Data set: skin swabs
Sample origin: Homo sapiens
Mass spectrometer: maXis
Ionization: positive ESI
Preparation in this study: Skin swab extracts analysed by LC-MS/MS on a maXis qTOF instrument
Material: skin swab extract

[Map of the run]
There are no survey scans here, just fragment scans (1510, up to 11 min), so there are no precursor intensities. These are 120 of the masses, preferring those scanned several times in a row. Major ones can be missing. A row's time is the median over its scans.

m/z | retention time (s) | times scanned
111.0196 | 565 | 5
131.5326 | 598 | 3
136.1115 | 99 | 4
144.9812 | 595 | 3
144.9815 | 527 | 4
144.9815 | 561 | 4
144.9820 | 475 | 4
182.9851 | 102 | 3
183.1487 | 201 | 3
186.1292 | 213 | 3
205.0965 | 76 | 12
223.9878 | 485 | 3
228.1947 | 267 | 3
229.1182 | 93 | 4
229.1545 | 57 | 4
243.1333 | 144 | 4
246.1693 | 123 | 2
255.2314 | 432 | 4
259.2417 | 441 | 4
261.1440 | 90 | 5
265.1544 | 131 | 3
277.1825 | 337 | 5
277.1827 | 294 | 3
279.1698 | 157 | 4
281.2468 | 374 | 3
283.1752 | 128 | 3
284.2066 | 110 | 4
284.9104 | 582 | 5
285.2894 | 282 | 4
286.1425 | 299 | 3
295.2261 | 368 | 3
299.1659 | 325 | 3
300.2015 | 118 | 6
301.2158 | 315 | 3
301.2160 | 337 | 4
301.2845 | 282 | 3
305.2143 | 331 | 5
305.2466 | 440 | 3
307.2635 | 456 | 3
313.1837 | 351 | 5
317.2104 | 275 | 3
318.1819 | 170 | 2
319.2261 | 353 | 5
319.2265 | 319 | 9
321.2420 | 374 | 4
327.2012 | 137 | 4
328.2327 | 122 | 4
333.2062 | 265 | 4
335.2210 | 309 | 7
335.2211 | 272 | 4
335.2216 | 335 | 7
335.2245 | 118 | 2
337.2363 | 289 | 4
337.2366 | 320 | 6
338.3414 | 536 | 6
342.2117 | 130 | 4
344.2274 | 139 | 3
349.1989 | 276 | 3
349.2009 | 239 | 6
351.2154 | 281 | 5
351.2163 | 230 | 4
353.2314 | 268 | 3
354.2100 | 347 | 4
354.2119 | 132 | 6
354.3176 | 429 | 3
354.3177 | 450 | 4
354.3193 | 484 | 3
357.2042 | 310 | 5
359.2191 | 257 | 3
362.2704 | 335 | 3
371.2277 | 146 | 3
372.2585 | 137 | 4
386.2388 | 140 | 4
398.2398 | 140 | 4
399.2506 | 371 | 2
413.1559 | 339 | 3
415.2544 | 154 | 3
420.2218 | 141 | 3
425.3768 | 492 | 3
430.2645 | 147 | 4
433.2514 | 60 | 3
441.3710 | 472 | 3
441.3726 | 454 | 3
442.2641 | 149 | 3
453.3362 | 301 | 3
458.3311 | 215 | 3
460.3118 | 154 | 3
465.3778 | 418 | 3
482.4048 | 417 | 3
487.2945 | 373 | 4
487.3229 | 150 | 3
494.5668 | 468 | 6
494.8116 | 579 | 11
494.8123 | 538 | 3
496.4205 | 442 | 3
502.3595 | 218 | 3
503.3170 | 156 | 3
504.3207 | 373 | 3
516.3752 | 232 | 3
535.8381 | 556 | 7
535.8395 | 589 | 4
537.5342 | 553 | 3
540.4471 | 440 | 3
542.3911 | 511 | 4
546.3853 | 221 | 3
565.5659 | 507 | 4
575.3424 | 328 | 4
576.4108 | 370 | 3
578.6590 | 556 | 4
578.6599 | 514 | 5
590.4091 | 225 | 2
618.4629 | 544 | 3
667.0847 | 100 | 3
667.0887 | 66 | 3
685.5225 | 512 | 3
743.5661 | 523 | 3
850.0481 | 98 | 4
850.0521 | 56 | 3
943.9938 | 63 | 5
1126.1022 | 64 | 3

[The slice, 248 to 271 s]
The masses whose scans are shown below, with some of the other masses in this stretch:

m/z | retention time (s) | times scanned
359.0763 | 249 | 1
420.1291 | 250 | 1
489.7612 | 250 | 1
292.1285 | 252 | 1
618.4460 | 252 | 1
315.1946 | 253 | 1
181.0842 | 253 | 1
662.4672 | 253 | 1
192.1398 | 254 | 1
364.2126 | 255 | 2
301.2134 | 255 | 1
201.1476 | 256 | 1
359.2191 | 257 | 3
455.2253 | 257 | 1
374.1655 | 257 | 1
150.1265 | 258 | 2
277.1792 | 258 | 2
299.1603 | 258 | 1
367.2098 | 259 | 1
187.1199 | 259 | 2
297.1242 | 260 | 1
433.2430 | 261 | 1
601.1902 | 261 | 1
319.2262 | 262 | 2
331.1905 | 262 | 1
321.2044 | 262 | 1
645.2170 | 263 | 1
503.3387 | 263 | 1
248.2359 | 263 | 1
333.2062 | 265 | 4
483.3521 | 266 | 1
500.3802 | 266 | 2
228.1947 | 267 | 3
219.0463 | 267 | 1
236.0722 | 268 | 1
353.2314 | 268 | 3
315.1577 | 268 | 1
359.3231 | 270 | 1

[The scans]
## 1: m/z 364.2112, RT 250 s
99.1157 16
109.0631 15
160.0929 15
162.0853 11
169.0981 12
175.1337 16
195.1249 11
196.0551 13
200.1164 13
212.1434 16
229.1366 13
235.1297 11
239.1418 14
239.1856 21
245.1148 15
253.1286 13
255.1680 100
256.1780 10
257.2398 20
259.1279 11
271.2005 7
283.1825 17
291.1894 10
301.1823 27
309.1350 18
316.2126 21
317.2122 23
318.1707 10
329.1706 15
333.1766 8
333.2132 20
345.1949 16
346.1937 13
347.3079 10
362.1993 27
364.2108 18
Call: Best ion formula, uncertain: C20H30NO5+. This scan alone may not settle the call.

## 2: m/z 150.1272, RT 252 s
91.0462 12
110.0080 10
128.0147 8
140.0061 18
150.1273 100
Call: Best ion formula, uncertain: C10H16N+.

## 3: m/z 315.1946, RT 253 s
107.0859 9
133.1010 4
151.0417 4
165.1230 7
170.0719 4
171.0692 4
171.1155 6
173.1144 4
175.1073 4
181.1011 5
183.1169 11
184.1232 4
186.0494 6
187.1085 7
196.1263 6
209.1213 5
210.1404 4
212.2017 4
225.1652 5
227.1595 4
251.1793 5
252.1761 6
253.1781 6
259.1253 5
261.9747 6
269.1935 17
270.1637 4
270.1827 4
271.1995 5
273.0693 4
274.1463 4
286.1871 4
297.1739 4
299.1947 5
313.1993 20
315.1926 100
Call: Best ion formula, uncertain: C20H27O3+.

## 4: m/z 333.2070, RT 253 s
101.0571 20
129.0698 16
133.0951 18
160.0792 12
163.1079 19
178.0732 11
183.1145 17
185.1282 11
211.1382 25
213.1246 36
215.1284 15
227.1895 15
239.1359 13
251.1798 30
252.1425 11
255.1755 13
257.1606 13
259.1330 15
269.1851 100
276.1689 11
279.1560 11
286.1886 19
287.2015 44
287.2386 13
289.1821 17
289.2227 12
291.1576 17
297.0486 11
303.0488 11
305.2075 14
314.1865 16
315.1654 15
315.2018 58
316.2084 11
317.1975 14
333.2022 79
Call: C20H29O4+; most likely C20H28O4 as [M+H]+. No structure assigned. Much of the strong signal is not assigned to this ion.

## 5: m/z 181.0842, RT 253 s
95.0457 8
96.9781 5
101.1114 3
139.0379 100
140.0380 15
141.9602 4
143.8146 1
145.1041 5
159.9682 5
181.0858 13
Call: Likely Propylparaben, CCCOC(=O)c1ccc(O)cc1 (C10H12O3, [M+H]+).
Assigned peaks: 181.0858 C10H13O3+ precursor | 139.0379 C7H7O3+ loss of C3H6
Structure candidates for C10H12O3 [M+H]+, most likely first: Propylparaben, CCCOC(=O)c1ccc(O)cc1: 0.74 | Isopropylparaben, CC(C)OC(=O)c1ccc(O)cc1: 0.05 | other: 0.21

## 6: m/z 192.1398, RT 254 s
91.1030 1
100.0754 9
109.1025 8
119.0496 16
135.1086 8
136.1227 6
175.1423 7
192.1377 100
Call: Tentatively DEET, CCN(CC)C(=O)c1cccc(C)c1 (C12H17NO, [M+H]+).
Assigned peaks: 192.1377 C12H18NO+ precursor | 119.0496 C8H7O+ loss of C4H11N | 109.1025 C8H13+ loss of C4H5NO | 100.0754 C5H10NO+ loss of C7H8
Structure candidates for C12H17NO [M+H]+, most likely first: DEET, CCN(CC)C(=O)c1cccc(C)c1: 0.69 | other: 0.31

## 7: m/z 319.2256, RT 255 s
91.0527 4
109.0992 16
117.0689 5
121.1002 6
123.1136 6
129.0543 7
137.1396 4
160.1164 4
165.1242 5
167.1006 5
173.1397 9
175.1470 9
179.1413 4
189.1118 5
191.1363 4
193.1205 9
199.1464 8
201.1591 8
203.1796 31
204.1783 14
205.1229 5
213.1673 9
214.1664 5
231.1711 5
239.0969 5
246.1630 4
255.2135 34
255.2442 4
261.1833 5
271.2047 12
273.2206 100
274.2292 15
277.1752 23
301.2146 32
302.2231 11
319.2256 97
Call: C20H31O3+; most likely C20H30O3 as [M+H]+. No structure assigned.
Assigned peaks: 319.2256 C20H31O3+ precursor | 301.2146 C20H29O2+ loss of H2O | 273.2206 C19H29O+ loss of CH2O2 | 271.2047 C19H27O+ loss of CH4O2 | 261.1833 C17H25O2+ loss of C3H6O | 205.1229 C13H17O2+ loss of C7H14O | 203.1796 C15H23+ loss of C5H8O3 | 199.1464 C15H19+ loss of C5H12O3 | 193.1205 C12H17O2+ loss of C8H14O | 179.1413 C12H19O+ loss of C8H12O2 | 175.1470 C13H19+ loss of C7H12O3 | 129.0543 C6H9O3+ loss of C14H22 | 121.1002 C9H13+ loss of C11H18O3 | 117.0689 C9H9+ | 109.0992 C8H13+
Structure candidates for C20H30O3 [M+H]+, most likely first: Isosteviol, CC12CCC3C(CCC4C(C)(C(=O)O)CCCC34C)(CC1=O)C2: 0.24 | other: 0.76

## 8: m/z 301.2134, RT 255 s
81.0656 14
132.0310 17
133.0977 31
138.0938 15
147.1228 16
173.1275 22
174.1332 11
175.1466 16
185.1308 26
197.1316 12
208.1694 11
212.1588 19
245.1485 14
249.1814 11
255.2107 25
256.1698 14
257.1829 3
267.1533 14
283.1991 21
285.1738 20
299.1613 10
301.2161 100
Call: Best ion formula, uncertain: C20H29O2+. This scan alone may not settle the call. Much of the strong signal is not assigned to this ion.

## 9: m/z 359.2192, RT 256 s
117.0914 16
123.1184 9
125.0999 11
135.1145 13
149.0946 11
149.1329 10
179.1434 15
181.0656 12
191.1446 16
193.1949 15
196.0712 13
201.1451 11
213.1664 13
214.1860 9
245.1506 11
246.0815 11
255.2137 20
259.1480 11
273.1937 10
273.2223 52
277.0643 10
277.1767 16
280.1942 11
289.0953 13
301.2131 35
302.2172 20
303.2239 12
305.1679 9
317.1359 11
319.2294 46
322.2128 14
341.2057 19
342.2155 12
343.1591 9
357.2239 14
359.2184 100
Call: Best ion formula, uncertain: C20H32NaO4+. This scan alone may not settle the call.
Assigned peaks: 359.2184 C20H32NaO4+ precursor | 341.2057 C20H30NaO3+ loss of H2O | 319.2294 C20H31O3+ loss of HNaO | 273.2223 C19H29O+ loss of CH3NaO3 | 193.1949 C14H25+ loss of C6H7NaO4 | 191.1446 C13H19O+ loss of C7H13NaO3 | 179.1434 C12H19O+ loss of C8H13NaO3 | 149.1329 C11H17+ | 123.1184 C9H15+ | 117.0914 C6H13O2+

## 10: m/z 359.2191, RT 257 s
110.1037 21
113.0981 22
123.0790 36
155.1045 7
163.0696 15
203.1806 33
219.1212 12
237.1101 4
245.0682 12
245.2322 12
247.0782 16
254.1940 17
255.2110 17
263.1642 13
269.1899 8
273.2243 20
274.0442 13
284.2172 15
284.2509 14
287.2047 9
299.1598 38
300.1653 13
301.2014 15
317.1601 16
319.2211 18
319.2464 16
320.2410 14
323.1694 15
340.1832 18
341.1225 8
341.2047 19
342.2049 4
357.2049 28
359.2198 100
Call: Best ion formula, uncertain: C20H32NaO4+. This scan alone may not settle the call.

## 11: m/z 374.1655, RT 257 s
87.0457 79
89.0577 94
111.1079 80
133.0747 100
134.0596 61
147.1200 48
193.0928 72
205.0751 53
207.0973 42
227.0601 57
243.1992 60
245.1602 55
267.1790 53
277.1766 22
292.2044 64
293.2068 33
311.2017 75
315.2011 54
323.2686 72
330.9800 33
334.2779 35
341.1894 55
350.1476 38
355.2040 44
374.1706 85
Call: By mass alone: 89.0577 C4H9O2+, 87.0457 C4H7O2+. Possible markers: 89.0577 (polyethylene glycol unit). No formula scored well. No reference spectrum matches.

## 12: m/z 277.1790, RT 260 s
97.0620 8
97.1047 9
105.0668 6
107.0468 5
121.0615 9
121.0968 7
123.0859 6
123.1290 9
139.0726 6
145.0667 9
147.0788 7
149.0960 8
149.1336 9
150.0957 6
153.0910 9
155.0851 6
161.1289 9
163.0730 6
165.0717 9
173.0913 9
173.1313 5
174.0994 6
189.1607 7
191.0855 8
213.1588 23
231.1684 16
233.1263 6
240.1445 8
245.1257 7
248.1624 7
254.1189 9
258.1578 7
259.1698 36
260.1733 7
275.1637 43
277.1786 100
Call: Composition C17H25O3+; not identified further.

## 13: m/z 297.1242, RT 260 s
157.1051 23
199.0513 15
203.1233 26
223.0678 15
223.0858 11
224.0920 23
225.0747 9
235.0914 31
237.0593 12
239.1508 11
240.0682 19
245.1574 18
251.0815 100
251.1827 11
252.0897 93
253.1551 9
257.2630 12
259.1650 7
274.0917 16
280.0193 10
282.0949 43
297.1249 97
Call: Likely 1-(Methylamino)-4-(2-hydroxyethylamino)anthraquinone, CNc1ccc(NCCO)c2c1C(=O)c1ccccc1C2=O (C17H16N2O3, [M+H]+).

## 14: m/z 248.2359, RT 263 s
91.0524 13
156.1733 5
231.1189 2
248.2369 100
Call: Composition C17H30N+; not identified further. Likely class: Benzene and substituted derivatives.
Assigned peaks: 248.2369 C17H30N+ precursor | 156.1733 C10H22N+ loss of C7H8 | 91.0524 C7H7+ loss of C10H23N

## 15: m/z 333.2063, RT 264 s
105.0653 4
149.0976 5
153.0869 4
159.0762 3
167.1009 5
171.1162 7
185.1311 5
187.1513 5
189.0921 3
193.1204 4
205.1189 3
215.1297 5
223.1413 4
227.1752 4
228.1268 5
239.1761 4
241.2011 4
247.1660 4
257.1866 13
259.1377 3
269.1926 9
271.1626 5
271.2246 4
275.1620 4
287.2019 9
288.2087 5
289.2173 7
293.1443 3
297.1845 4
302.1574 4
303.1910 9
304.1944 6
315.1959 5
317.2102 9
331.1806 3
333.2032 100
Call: Composition C20H29O4+; not identified further.

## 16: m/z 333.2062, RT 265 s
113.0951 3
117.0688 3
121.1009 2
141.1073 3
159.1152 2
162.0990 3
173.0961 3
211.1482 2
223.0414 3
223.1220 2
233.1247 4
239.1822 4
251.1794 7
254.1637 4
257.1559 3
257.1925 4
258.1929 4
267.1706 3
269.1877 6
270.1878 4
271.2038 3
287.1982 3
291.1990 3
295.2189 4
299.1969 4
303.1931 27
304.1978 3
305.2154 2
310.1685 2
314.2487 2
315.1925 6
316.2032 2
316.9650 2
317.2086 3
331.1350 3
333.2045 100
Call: C20H29O4+; most likely C20H28O4 as [M+H]+. No structure assigned.
Assigned peaks: 333.2045 C20H29O4+ precursor | 315.1925 C20H27O3+ loss of H2O | 303.1931 C19H27O3+ loss of CH2O | 287.1982 C19H27O2+ loss of CH2O2 | 271.2038 C19H27O+ loss of CH2O3 | 269.1877 C19H25O+ loss of CH2O2 + H2O | 257.1925 C18H25O+ loss of C2H4O3 | 257.1559 C17H21O2+ loss of C3H8O2 | 251.1794 C19H23+ | 211.1482 C16H19+ loss of C4H10O4 | 173.0961 C12H13O+ loss of C8H16O3 | 159.1152 C12H15+ loss of C8H14O4 | 121.1009 C9H13+ | 117.0688 C9H9+ | 113.0951 C7H13O+

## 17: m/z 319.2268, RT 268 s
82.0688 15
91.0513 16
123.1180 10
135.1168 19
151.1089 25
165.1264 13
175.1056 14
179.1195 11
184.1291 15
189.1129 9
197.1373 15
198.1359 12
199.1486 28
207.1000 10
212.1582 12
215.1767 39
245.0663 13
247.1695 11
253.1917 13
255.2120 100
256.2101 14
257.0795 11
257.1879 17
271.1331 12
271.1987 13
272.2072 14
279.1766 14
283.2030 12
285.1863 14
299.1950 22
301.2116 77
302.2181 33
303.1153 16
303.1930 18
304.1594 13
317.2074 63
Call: Composition C20H31O3+; not identified further.

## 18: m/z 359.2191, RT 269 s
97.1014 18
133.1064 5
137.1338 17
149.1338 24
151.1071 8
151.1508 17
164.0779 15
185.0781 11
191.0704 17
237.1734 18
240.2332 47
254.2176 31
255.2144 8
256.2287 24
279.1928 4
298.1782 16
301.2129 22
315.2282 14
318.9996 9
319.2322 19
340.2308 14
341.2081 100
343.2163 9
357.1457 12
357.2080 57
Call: Neutral losses: H2O to 341.2081, CO2 to 315.2282. By mass alone: 149.1338 C11H17+, 137.1338 C10H17+, 97.1014 C7H13+. No formula scored well. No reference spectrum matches.

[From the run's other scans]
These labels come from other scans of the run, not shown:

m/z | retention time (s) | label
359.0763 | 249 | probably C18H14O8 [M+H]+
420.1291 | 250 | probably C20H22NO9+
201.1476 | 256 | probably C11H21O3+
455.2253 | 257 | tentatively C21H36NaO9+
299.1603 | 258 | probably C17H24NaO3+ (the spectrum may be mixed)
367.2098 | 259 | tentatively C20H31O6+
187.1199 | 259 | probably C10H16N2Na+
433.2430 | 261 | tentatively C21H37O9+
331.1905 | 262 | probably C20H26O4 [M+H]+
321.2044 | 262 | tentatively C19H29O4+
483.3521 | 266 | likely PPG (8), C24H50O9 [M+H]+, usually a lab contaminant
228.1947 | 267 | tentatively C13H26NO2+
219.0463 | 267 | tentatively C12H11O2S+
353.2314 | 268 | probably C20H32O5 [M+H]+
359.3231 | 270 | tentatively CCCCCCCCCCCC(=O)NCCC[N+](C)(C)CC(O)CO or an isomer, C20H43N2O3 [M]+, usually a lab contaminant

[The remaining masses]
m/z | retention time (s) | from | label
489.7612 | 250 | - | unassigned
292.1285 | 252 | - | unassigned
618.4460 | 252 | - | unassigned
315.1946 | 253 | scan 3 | tentatively C20H27O3+
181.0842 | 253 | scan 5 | likely Propylparaben, C10H12O3 [M+H]+
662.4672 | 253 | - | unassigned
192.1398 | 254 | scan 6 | tentatively DEET, C12H17NO [M+H]+
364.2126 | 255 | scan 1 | tentatively C20H30NO5+
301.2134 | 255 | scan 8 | tentatively C20H29O2+ (the spectrum may be mixed)
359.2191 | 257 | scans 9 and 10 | tentatively C20H32NaO4+
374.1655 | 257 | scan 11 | unassigned
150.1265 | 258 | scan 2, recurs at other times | tentatively C10H16N+ (perhaps background, or a peak's tail)
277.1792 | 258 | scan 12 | probably C17H25O3+
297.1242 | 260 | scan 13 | likely 1-(Methylamino)-4-(2-hydroxyethylamino)anthraquinone, C17H16N2O3 [M+H]+
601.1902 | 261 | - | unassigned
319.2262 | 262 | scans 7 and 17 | probably C20H30O3 [M+H]+
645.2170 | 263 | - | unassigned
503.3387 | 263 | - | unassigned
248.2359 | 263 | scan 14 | C17H30N+
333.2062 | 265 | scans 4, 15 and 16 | probably C20H28O4 [M+H]+ (the spectrum may be mixed)
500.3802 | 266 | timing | probably [M+NH4]+ of the molecule that gives 483.3521 (likely PPG (8)), usually a lab contaminant
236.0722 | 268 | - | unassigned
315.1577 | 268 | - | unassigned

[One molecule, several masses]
- At 266 s, 2 masses probably come from one molecule, likely PPG (8) (C24H50O9), usually a lab contaminant: 483.3521 [M+H]+ and 500.3802 [M+NH4]+.